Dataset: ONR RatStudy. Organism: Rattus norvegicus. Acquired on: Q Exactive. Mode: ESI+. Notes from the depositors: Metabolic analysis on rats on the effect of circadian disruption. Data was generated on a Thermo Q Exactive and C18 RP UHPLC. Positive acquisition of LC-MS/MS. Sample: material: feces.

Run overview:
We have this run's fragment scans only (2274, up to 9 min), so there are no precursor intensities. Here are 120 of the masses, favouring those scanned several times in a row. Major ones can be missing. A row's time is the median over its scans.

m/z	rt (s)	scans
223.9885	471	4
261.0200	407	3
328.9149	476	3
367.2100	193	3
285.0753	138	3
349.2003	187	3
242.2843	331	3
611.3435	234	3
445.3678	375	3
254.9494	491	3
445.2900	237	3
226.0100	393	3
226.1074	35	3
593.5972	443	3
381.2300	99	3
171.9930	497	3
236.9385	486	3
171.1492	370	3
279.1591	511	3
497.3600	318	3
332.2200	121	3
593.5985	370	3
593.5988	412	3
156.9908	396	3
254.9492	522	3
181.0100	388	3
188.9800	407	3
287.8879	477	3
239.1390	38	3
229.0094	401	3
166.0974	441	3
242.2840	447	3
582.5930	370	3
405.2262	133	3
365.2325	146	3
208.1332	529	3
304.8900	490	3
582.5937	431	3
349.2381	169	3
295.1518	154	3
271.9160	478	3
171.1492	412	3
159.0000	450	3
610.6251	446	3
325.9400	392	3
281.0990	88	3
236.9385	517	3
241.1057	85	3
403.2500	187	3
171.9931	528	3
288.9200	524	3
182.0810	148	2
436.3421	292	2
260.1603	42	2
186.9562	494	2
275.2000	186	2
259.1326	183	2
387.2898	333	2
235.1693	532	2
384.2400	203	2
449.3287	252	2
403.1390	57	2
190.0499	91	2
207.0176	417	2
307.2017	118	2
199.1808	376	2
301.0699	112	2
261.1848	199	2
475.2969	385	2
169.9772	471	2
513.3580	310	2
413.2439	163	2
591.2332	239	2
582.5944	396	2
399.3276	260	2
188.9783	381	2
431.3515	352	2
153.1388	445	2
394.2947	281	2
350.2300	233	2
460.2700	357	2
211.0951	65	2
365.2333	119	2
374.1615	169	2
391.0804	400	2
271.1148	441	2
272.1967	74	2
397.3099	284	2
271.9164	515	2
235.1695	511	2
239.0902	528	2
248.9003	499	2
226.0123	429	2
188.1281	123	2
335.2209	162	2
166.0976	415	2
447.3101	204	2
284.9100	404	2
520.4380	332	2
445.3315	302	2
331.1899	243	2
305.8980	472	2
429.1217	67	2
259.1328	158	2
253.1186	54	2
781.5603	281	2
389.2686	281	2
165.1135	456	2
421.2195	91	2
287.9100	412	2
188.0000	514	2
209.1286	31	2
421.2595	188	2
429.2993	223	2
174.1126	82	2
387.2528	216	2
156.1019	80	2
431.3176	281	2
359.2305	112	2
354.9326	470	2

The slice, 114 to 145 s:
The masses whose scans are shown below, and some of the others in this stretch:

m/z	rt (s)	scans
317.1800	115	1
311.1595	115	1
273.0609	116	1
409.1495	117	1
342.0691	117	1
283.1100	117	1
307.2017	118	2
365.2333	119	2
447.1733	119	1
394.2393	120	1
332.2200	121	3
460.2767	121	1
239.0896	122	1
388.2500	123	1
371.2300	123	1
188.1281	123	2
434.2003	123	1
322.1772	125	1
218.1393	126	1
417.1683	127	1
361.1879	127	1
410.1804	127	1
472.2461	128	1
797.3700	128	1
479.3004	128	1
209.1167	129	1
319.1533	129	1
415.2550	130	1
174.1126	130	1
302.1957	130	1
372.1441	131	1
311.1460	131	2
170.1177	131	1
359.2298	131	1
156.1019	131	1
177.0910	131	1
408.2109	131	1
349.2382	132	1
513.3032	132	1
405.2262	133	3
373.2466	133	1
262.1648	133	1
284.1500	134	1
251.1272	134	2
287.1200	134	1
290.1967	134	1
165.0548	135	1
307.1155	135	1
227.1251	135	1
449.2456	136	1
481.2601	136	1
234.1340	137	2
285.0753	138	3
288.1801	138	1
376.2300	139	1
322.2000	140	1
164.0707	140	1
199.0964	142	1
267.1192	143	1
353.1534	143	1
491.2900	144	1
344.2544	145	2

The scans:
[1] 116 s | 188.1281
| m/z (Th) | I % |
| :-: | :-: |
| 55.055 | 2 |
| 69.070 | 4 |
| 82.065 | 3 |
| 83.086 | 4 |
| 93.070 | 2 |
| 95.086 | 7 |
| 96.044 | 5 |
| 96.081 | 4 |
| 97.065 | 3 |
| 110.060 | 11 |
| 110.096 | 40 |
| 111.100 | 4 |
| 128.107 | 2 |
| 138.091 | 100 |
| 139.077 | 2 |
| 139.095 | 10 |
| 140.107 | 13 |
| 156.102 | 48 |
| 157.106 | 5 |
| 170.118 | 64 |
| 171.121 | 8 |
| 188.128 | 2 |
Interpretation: C9H18NO3+; most likely C9H17NO3 as [M+H]+. No structure assigned. (p = 0.99).
Fragment ions:
m/z 69.070 C5H9+
m/z 95.086 C7H11+ loss of C2H7NO3
m/z 96.044 C5H6NO+
m/z 96.081 C6H10N+ loss of C3H8O3
m/z 110.060 C6H8NO+
m/z 110.096 C7H12N+ loss of C2H6O3
m/z 138.091 C8H12NO+
m/z 140.107 C8H14NO+ loss of CH4O2
m/z 156.102 C8H14NO2+ loss of CH4O
m/z 170.118 C9H16NO2+ loss of H2O
m/z 188.128 C9H18NO3+ (precursor)

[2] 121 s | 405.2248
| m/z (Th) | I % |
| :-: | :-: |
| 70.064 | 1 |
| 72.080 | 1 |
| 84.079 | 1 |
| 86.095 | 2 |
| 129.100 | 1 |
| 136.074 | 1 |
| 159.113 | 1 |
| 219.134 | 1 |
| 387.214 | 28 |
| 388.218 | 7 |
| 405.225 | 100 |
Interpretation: Best ion formula, uncertain: C21H34NaO6+. This ion alone may not settle the call. (p = 0.64).
Fragment ions:
m/z 387.214 C21H32NaO5+ loss of H2O
m/z 405.225 C21H34NaO6+ (precursor)

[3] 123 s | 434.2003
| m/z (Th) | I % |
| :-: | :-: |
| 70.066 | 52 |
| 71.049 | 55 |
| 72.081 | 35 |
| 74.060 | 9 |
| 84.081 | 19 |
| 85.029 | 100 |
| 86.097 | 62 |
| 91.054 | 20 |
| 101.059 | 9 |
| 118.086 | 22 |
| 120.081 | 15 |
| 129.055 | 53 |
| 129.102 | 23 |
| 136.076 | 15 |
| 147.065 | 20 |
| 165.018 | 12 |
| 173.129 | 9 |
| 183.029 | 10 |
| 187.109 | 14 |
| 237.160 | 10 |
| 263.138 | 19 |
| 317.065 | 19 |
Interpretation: Ion formula C19H32NO10+; adduct and structure open. (p = 0.99). Likely class: Organooxygen compounds.
Fragment ions:
m/z 71.049 C4H7O+
m/z 85.029 C4H5O2+
m/z 91.054 C7H7+
m/z 101.059 C5H9O2+
m/z 129.055 C6H9O3+
m/z 147.065 C6H11O4+
m/z 165.018 C8H5O4+
m/z 183.029 C8H7O5+

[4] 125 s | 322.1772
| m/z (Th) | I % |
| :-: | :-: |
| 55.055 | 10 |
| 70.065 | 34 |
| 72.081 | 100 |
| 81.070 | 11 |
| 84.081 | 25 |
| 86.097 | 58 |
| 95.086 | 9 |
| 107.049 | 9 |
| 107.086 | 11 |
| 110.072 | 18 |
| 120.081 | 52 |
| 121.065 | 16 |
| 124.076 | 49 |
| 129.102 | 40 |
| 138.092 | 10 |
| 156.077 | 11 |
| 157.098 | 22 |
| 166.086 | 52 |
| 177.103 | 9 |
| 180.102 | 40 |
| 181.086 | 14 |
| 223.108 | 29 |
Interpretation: C16H24N3O4+; most likely C16H23N3O4 as [M+H]+. No structure assigned. (p = 0.97).
Fragment ions:
m/z 55.055 C4H7+
m/z 70.065 C4H8N+
m/z 72.081 C4H10N+
m/z 81.070 C6H9+
m/z 84.081 C5H10N+
m/z 86.097 C5H12N+
m/z 95.086 C7H11+
m/z 107.049 C7H7O+
m/z 107.086 C8H11+
m/z 110.072 C5H8N3+
m/z 120.081 C8H10N+
m/z 121.065 C8H9O+
m/z 124.076 C7H10NO+
m/z 129.102 C6H13N2O+
m/z 138.092 C8H12NO+
m/z 156.077 C6H10N3O2+
m/z 157.098 C7H13N2O2+
m/z 166.086 C9H12NO2+
m/z 177.103 C10H13N2O+
m/z 180.102 C10H14NO2+
m/z 181.086 C10H13O3+
m/z 223.108 C11H15N2O3+ loss of C5H9NO
Possible structures for C16H23N3O4 [M+H]+ (probability):
Val-Gly-Phe, CC(C)C(N)C(=O)NCC(=O)NC(Cc1ccccc1)C(=O)O, p=0.15
none of these, p=0.85

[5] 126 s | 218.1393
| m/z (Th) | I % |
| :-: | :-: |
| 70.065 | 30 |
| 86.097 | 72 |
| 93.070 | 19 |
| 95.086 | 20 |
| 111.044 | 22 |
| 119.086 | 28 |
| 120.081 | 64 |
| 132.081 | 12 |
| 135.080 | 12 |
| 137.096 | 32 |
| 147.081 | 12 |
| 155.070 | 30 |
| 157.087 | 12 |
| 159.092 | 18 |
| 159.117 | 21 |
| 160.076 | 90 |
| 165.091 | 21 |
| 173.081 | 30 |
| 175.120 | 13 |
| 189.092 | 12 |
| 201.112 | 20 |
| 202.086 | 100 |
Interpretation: Best ion formula, uncertain: C10H20NO4+. This ion alone may not settle the call. (p = 0.66).
Fragment ions:
m/z 93.070 C7H9+
m/z 95.086 C7H11+
m/z 111.044 C6H7O2+
m/z 119.086 C9H11+
m/z 135.080 C9H11O+
m/z 137.096 C9H13O+
m/z 147.081 C10H11O+
m/z 155.070 C8H11O3+
m/z 157.087 C8H13O3+ loss of C2H7NO
m/z 165.091 C10H13O2+ loss of 2 H2O + NH3
m/z 173.081 C8H13O4+ loss of C2H7N
m/z 201.112 C10H17O4+ loss of NH3

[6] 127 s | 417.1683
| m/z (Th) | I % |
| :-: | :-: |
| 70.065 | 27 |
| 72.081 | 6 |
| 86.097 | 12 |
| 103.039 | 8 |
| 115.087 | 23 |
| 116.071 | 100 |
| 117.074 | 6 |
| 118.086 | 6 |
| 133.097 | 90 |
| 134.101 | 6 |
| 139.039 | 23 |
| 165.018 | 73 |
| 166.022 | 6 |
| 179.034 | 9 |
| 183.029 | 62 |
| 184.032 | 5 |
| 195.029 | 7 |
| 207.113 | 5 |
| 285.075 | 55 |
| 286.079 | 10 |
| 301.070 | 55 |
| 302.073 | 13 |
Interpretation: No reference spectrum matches. Formula candidates: C18H29N2O7S+, score 0.10. Small ions: 118.086 C5H12NO2+, 116.071 C5H10NO2+, 115.087 C5H11N2O+, 103.039 C4H7O3+, 86.097 C5H12N+, 72.081 C4H10N+, 70.065 C4H8N+. Possible markers: 70.065 (proline immonium).

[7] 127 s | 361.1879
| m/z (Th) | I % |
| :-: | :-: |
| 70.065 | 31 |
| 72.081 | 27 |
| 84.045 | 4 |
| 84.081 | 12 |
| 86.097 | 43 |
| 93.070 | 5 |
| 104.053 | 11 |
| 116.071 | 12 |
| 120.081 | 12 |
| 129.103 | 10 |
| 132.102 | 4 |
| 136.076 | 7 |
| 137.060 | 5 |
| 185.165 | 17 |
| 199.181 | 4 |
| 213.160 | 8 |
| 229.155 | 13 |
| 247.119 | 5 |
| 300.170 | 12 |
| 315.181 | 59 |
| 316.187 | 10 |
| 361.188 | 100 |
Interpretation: Ion formula C18H25N4O4+; adduct and structure open. (p = 0.92).
Fragment ions:
m/z 70.065 C4H8N+
m/z 72.081 C4H10N+
m/z 84.045 C4H6NO+
m/z 84.081 C5H10N+
m/z 86.097 C5H12N+
m/z 93.070 C7H9+
m/z 116.071 C5H10NO2+
m/z 120.081 C8H10N+
m/z 129.103 C6H13N2O+
m/z 132.102 C6H14NO2+
m/z 136.076 C8H10NO+
m/z 137.060 C8H9O2+
m/z 185.165 C10H21N2O+
m/z 213.160 C11H21N2O2+
m/z 229.155 C11H21N2O3+
m/z 247.119 C12H15N4O2+
m/z 300.170 C17H22N3O2+ loss of CH3NO2
m/z 315.181 C17H23N4O2+ loss of CH2O2
m/z 361.188 C18H25N4O4+ (precursor)

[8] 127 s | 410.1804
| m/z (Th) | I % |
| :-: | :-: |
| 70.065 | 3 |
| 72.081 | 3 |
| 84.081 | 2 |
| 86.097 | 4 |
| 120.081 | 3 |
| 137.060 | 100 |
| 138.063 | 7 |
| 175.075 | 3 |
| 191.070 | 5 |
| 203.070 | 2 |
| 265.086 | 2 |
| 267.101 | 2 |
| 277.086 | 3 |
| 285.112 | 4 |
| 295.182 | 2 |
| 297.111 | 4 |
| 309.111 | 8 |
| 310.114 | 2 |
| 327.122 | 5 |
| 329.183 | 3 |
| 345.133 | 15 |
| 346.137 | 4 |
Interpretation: C20H28NO8+; most likely C20H24O8 as [M+NH4]+. No structure assigned. (p = 0.93).
Fragment ions:
m/z 137.060 C8H9O2+
m/z 191.070 C11H11O3+
m/z 285.112 C17H17O4+
m/z 309.111 C19H17O4+
m/z 327.122 C19H19O5+
m/z 345.133 C19H21O6+
Possible structures for C20H24O8 [M+NH4]+ (probability):
Massoniresinol, COc1cc(CC2(O)COC(c3ccc(O)c(OC)c3)C2(O)CO)ccc1O, p=0.09
COc1cc(C2Oc3c(OC)cc(C(O)C(O)CO)cc3C2CO)ccc1O, p=0.06
none of these, p=0.85

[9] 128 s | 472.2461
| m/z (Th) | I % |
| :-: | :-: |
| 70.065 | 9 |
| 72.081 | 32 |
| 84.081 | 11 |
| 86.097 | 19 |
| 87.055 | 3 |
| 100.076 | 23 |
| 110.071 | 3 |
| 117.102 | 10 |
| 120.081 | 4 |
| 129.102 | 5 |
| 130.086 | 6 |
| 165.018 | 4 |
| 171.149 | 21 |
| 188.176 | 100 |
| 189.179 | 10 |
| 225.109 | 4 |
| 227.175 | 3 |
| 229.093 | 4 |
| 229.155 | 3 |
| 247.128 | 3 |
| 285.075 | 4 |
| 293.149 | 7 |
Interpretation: Best ion formula, uncertain: C25H34N3O6+. This spectrum alone may not be enough to confirm it. (p = 0.60).
Fragment ions:
m/z 70.065 C4H8N+
m/z 72.081 C4H10N+
m/z 84.081 C5H10N+
m/z 86.097 C5H12N+
m/z 100.076 C5H10NO+
m/z 117.102 C5H13N2O+
m/z 129.102 C6H13N2O+
m/z 130.086 C6H12NO2+
m/z 171.149 C9H19N2O+
m/z 188.176 C9H22N3O+
m/z 225.109 C7H17N2O6+
m/z 285.075 C16H13O5+
m/z 293.149 C15H21N2O4+
Possible structures for C25H33N3O6 [M+H]+ (probability):
O=C(C=Cc1ccc(O)c(O)c1)NCCCCNCCCNC(=O)CCc1ccc(O)c(O)c1, p=0.10
NCCCCN(CCCNC(=O)CCc1ccc(O)c(O)c1)C(=O)C=Cc1ccc(O)c(O)c1 (in silico), p=0.03
none of these, p=0.87

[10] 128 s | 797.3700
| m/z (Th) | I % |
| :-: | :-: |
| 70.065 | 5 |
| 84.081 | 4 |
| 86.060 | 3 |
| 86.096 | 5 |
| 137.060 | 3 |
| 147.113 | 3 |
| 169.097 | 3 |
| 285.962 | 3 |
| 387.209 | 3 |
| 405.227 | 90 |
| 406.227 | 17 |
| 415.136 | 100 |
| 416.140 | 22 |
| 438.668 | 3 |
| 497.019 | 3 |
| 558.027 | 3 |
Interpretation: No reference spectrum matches. No confident formula. Small ions: 86.096 C5H12N+, 70.065 C4H8N+.

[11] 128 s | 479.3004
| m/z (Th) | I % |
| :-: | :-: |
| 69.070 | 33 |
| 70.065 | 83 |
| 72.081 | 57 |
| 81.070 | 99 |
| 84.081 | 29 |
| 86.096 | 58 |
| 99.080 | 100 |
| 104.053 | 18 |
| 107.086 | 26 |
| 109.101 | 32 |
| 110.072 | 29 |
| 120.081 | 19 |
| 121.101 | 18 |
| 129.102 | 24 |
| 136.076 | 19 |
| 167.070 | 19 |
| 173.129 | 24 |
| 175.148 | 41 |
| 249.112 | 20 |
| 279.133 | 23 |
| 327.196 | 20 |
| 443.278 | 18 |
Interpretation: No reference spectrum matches. Formula candidates: C28H39N4O3+, score 0.15. Losses from the precursor: 2 H2O to 443.278. Small ions: 120.081 C8H10N+, 109.101 C8H13+, 107.086 C8H11+, 86.096 C5H12N+, 84.081 C5H10N+, 81.070 C6H9+, 72.081 C4H10N+, 70.065 C4H8N+, 69.070 C5H9+. Possible markers: 120.081 (phenylalanine immonium), 86.096 (leucine or isoleucine immonium), 84.081 (lysine or pipecolate immonium).

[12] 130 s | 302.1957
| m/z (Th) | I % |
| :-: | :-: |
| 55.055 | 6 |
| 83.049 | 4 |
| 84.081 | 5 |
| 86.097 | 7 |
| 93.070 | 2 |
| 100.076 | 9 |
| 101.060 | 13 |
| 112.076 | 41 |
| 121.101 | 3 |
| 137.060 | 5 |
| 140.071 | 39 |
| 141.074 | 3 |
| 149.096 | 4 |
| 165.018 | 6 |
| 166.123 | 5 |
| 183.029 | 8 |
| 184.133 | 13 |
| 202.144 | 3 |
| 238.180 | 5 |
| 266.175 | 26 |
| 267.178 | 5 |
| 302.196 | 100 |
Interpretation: C15H28NO5+; most likely C15H27NO5 as [M+H]+. No structure assigned. (p = 0.89).
Fragment ions:
m/z 55.055 C4H7+
m/z 83.049 C5H7O+
m/z 84.081 C5H10N+
m/z 86.097 C5H12N+
m/z 93.070 C7H9+
m/z 100.076 C5H10NO+
m/z 101.060 C5H9O2+
m/z 112.076 C6H10NO+
m/z 137.060 C8H9O2+
m/z 140.071 C7H10NO2+
m/z 149.096 C10H13O+
m/z 166.123 C10H16NO+
m/z 184.133 C10H18NO2+
m/z 202.144 C10H20NO3+
m/z 238.180 C14H24NO2+ loss of CH2O2 + H2O
m/z 266.175 C15H24NO3+ loss of 2 H2O
m/z 302.196 C15H28NO5+ (precursor)

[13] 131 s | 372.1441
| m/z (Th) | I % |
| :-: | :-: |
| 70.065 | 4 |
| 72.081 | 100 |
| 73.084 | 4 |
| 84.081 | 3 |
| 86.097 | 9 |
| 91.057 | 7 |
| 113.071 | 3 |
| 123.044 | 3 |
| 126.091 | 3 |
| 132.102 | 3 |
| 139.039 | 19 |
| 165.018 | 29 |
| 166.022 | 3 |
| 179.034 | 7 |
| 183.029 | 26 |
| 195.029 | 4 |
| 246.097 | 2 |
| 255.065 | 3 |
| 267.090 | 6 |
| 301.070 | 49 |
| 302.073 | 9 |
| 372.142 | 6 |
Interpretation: C20H22NO6+; most likely C20H21NO6 as [M+H]+. No structure assigned. (p = 0.97). Likely class: Flavonoids.
Fragment ions:
m/z 72.081 C4H10N+
m/z 86.097 C5H12N+
m/z 139.039 C7H7O3+
m/z 165.018 C8H5O4+
m/z 179.034 C9H7O4+
m/z 183.029 C8H7O5+
m/z 195.029 C9H7O5+
m/z 301.070 C16H13O6+ loss of C4H9N
m/z 372.142 C20H22NO6+ (precursor)

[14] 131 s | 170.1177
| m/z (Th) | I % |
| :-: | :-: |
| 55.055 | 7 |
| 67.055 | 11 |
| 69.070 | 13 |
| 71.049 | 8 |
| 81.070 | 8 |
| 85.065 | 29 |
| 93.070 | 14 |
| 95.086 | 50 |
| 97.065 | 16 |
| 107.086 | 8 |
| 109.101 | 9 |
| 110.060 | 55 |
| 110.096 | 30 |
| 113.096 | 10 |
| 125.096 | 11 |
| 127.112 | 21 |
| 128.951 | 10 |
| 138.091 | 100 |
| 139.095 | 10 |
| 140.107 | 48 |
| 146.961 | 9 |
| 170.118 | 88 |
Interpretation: C9H16NO2+; most likely C9H15NO2 as [M+H]+. No structure assigned. (p = 0.84).
Fragment ions:
m/z 55.055 C4H7+
m/z 67.055 C5H7+
m/z 69.070 C5H9+
m/z 71.049 C4H7O+ loss of C5H9NO
m/z 81.070 C6H9+ loss of C3H7NO2
m/z 85.065 C5H9O+ loss of C4H7NO
m/z 93.070 C7H9+ loss of C2H7NO2
m/z 95.086 C7H11+ loss of C2H5NO2
m/z 97.065 C6H9O+ loss of C3H7NO
m/z 107.086 C8H11+ loss of CH5NO2
m/z 109.101 C8H13+ loss of CH3NO2
m/z 110.060 C6H8NO+ loss of C3H8O
m/z 110.096 C7H12N+ loss of C2H4O2
m/z 113.096 C7H13O+ loss of C2H3NO
m/z 125.096 C8H13O+ loss of CH3NO
m/z 127.112 C8H15O+ loss of HNCO
m/z 138.091 C8H12NO+ loss of CH4O
m/z 140.107 C8H14NO+ loss of CH2O
m/z 170.118 C9H16NO2+ (precursor)

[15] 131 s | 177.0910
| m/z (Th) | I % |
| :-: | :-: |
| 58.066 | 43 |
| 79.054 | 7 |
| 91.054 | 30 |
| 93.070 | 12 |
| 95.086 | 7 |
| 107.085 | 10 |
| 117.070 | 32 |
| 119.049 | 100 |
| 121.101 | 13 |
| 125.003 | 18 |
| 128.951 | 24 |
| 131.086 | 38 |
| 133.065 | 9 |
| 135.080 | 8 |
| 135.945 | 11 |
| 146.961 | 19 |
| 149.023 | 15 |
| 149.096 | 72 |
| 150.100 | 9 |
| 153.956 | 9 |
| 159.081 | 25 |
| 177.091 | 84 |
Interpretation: Ion formula C11H13O2+; adduct and structure open. (p = 1.00).
Fragment ions:
m/z 79.054 C6H7+ loss of C5H6O2
m/z 91.054 C7H7+ loss of C4H6O2
m/z 93.070 C7H9+ loss of C4H4O2
m/z 95.086 C7H11+ loss of C4H2O2
m/z 107.085 C8H11+ loss of C3H2O2
m/z 117.070 C9H9+ loss of C2H4O2
m/z 119.049 C8H7O+ loss of C3H6O
m/z 131.086 C10H11+ loss of CH2O2
m/z 133.065 C9H9O+ loss of C2H4O
m/z 135.080 C9H11O+ loss of C2H2O
m/z 149.096 C10H13O+ loss of CO
m/z 159.081 C11H11O+ loss of H2O
m/z 177.091 C11H13O2+ (precursor)

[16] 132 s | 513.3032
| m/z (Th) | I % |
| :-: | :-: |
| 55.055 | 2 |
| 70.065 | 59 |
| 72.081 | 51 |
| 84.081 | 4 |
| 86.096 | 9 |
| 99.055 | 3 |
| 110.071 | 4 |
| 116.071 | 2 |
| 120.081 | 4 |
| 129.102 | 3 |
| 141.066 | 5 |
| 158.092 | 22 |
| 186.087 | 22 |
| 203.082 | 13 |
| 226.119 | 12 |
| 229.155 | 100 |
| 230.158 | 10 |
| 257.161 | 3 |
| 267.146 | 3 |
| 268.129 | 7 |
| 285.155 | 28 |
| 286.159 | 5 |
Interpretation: C23H41N6O7+; most likely C23H40N6O7 as [M+H]+. No structure assigned. (p = 0.92).
Fragment ions:
m/z 70.065 C4H8N+
m/z 72.081 C4H10N+
m/z 86.096 C5H12N+
m/z 141.066 C6H9N2O2+
m/z 158.092 C6H12N3O2+
m/z 186.087 C7H12N3O3+
m/z 203.082 C11H11N2O2+
m/z 226.119 C10H16N3O3+
m/z 229.155 C11H21N2O3+
m/z 268.129 C12H18N3O4+
m/z 285.155 C12H21N4O4+
Possible structures for C23H40N6O7 [M+H]+ (probability):
CCC(C)C(NC(=O)C1CCCN1C(=O)C(NC(=O)C(C)NC(=O)C(N)CC(N)=O)C(C)C)C(=O)O (in silico), p=0.10
CC(C)CC(NC(=O)C1CCCN1C(=O)C(NC(=O)C(C)NC(=O)C(N)CC(N)=O)C(C)C)C(=O)O (in silico), p=0.04
none of these, p=0.86

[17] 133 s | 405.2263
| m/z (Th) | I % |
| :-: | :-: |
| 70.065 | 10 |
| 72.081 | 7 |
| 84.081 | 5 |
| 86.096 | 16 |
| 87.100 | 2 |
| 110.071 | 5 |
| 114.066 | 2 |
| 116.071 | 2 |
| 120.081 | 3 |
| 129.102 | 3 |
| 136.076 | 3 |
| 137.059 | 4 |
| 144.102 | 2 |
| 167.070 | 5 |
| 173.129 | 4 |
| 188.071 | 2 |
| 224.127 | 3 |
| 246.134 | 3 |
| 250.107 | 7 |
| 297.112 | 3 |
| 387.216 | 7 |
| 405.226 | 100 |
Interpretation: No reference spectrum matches. No confident formula. Losses from the precursor: H2O to 387.216. Small ions: 120.081 C8H10N+, 116.071 C5H10NO2+, 86.096 C5H12N+, 84.081 C5H10N+, 72.081 C4H10N+, 70.065 C4H8N+. Possible markers: 120.081 (phenylalanine immonium), 86.096 (leucine or isoleucine immonium), 84.081 (lysine or pipecolate immonium).

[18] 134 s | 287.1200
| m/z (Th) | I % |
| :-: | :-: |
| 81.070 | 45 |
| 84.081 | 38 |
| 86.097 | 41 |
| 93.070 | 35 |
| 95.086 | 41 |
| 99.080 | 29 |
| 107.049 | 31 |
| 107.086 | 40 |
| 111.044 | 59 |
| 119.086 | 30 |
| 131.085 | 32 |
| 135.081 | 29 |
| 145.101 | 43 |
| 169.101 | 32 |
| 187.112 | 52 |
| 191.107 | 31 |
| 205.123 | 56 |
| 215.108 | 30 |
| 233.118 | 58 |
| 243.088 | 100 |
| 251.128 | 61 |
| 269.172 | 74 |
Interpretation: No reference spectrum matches. No confident formula. Small ions: 169.101 C13H13+, 145.101 C11H13+, 131.085 C10H11+, 119.086 C9H11+, 107.086 C8H11+, 95.086 C7H11+, 93.070 C7H9+, 86.097 C5H12N+, 84.081 C5H10N+, 81.070 C6H9+. Possible markers: 86.097 (leucine or isoleucine immonium), 84.081 (lysine or pipecolate immonium).

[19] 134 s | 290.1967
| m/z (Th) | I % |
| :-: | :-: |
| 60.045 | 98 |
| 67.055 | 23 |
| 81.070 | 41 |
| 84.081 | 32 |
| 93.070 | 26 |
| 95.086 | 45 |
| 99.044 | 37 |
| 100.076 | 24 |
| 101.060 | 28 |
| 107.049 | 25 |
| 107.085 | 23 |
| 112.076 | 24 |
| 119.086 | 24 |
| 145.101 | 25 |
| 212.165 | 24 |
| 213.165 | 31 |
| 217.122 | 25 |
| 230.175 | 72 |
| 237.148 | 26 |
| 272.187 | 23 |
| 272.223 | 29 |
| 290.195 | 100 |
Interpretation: Best ion formula, uncertain: C14H28NO5+. (p = 0.77).
Fragment ions:
m/z 60.045 C2H6NO+
m/z 67.055 C5H7+
m/z 81.070 C6H9+
m/z 84.081 C5H10N+
m/z 93.070 C7H9+
m/z 95.086 C7H11+
m/z 99.044 C5H7O2+
m/z 100.076 C5H10NO+
m/z 101.060 C5H9O2+
m/z 107.049 C7H7O+
m/z 107.085 C8H11+
m/z 112.076 C6H10NO+
m/z 119.086 C9H11+
m/z 145.101 C11H13+
m/z 212.165 C12H22NO2+ loss of C2H6O3
m/z 230.175 C12H24NO3+ loss of C2H4O2
m/z 237.148 C14H21O3+ loss of 2 H2O + NH3
m/z 272.187 C14H26NO4+ loss of H2O
m/z 290.195 C14H28NO5+ (precursor)

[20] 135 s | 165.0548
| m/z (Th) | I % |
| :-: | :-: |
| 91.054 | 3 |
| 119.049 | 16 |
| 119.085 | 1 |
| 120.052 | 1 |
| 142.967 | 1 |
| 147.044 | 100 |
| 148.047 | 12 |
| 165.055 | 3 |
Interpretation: p-coumaric acid, C9H8O3, [M+H]+, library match (level 2). SMILES O=C(O)C=Cc1ccc(O)cc1. Belongs to Cinnamic acids and derivatives.
Fragment ions:
m/z 91.054 C7H7+ benzyl/tropylium
m/z 119.049 C8H7O+ loss of CH2O2
m/z 147.044 C9H7O2+ coumaroyl acylium
m/z 165.055 C9H9O3+ (precursor)

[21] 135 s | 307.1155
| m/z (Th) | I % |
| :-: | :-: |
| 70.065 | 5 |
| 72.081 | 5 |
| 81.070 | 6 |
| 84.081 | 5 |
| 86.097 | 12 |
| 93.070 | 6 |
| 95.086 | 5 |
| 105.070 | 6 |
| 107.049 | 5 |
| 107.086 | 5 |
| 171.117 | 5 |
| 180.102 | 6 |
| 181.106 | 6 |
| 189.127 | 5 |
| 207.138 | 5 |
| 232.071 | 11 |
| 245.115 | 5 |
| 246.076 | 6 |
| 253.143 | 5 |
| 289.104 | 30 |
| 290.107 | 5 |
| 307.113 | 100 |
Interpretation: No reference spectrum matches. No confident formula. Losses from the precursor: H2O to 289.104. Small ions: 171.117 C13H15+, 107.086 C8H11+, 105.070 C8H9+, 95.086 C7H11+, 93.070 C7H9+, 86.097 C5H12N+, 84.081 C5H10N+, 81.070 C6H9+, 72.081 C4H10N+, 70.065 C4H8N+. Possible markers: 86.097 (leucine or isoleucine immonium), 84.081 (lysine or pipecolate immonium), 70.065 (proline immonium).

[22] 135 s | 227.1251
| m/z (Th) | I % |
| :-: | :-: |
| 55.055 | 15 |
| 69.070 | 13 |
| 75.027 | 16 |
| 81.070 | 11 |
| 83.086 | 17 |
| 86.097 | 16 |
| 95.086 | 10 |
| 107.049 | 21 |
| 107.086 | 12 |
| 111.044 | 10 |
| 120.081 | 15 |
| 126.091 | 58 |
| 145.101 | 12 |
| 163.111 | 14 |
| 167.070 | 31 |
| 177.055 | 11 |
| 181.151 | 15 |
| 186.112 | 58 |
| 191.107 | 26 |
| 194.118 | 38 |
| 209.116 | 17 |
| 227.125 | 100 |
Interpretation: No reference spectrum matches. No confident formula. Losses from the precursor: H2O to 209.116. Small ions: 120.081 C8H10N+, 86.097 C5H12N+, 83.086 C6H11+, 69.070 C5H9+, 55.055 C4H7+. Possible markers: 120.081 (phenylalanine immonium), 86.097 (leucine or isoleucine immonium).

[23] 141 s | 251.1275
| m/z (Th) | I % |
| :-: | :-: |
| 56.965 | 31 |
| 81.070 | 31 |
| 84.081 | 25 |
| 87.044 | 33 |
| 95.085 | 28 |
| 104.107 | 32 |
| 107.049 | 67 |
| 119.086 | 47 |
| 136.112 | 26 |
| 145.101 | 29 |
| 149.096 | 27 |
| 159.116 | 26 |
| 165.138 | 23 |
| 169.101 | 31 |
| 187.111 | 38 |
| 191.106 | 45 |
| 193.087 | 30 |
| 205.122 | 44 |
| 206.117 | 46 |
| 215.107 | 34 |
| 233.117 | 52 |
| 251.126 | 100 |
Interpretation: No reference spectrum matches. No confident formula. Losses from the precursor: H2O to 233.117, CH2O2 to 205.122, C2H4O2 to 191.106, C5H8O4 to 119.086. Small ions: 159.116 C12H15+, 145.101 C11H13+, 119.086 C9H11+, 104.107 C5H14NO+, 95.085 C7H11+, 87.044 C4H7O2+, 84.081 C5H10N+, 81.070 C6H9+. Possible markers: 104.107 (choline), 84.081 (lysine or pipecolate immonium).

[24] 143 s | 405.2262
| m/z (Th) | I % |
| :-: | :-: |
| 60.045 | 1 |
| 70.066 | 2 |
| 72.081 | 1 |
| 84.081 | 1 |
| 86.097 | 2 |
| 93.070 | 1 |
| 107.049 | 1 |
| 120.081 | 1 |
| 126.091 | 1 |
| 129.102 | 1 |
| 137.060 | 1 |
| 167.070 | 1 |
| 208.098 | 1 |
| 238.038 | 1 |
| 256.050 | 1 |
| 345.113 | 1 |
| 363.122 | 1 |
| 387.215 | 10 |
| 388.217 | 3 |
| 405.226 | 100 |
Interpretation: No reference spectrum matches. No confident formula. Losses from the precursor: H2O to 387.215. Small ions: 120.081 C8H10N+, 93.070 C7H9+, 86.097 C5H12N+, 84.081 C5H10N+, 72.081 C4H10N+, 70.066 C4H8N+, 60.045 C2H6NO+. Possible markers: 86.097 (leucine or isoleucine immonium), 70.066 (proline immonium).

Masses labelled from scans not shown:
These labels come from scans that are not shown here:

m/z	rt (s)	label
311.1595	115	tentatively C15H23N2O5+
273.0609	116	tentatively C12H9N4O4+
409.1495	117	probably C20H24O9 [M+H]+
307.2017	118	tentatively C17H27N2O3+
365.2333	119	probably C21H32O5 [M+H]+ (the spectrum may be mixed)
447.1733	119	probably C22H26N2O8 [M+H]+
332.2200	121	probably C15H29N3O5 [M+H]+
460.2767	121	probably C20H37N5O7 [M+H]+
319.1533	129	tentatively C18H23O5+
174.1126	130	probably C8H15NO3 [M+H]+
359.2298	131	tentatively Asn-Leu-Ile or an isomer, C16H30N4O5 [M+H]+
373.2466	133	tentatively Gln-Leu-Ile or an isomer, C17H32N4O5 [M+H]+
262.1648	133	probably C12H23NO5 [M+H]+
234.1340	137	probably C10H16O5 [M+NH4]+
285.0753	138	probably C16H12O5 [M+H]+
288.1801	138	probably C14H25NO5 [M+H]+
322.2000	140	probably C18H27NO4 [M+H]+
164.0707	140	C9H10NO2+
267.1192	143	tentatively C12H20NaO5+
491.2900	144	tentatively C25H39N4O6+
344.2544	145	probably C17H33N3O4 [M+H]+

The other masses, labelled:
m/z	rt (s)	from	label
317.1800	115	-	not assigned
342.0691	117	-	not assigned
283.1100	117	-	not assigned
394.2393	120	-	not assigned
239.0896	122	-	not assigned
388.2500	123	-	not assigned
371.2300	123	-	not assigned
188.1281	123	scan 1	probably C9H17NO3 [M+H]+
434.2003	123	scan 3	C19H32NO10+
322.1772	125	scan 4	probably C16H23N3O4 [M+H]+
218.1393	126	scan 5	tentatively C10H20NO4+
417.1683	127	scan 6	not assigned
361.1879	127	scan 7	C18H25N4O4+
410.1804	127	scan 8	probably C20H24O8 [M+NH4]+
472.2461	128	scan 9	tentatively C25H34N3O6+
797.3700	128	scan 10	not assigned
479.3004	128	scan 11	not assigned
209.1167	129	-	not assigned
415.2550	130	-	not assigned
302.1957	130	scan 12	probably C15H27NO5 [M+H]+
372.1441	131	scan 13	probably C20H21NO6 [M+H]+
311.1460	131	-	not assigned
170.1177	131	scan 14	probably C9H15NO2 [M+H]+
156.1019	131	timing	probably [M+H-H2O]+ of the molecule that gives 174.1126 (C8H15NO3)
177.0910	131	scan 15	C11H13O2+
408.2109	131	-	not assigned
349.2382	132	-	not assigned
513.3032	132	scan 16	probably C23H40N6O7 [M+H]+
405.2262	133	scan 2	tentatively C21H34NaO6+
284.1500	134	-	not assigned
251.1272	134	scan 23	not assigned
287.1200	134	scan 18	not assigned
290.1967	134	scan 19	tentatively C14H28NO5+
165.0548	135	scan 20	putatively p-coumaric acid, C9H8O3 [M+H]+
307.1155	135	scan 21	not assigned
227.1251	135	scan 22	not assigned
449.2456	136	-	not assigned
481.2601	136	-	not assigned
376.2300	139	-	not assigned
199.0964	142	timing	probably [M+H-H2O]+ of the molecule that gives 234.1340 (C10H16O5)
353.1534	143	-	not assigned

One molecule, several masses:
- At 130 s, 2 masses probably come from one molecule, C8H15NO3: 174.1126 [M+H]+ and 156.1019 [M+H-H2O]+.
- At 137 s, 2 masses probably come from one molecule, C10H16O5: 234.1340 [M+NH4]+ and 199.0964 [M+H-H2O]+.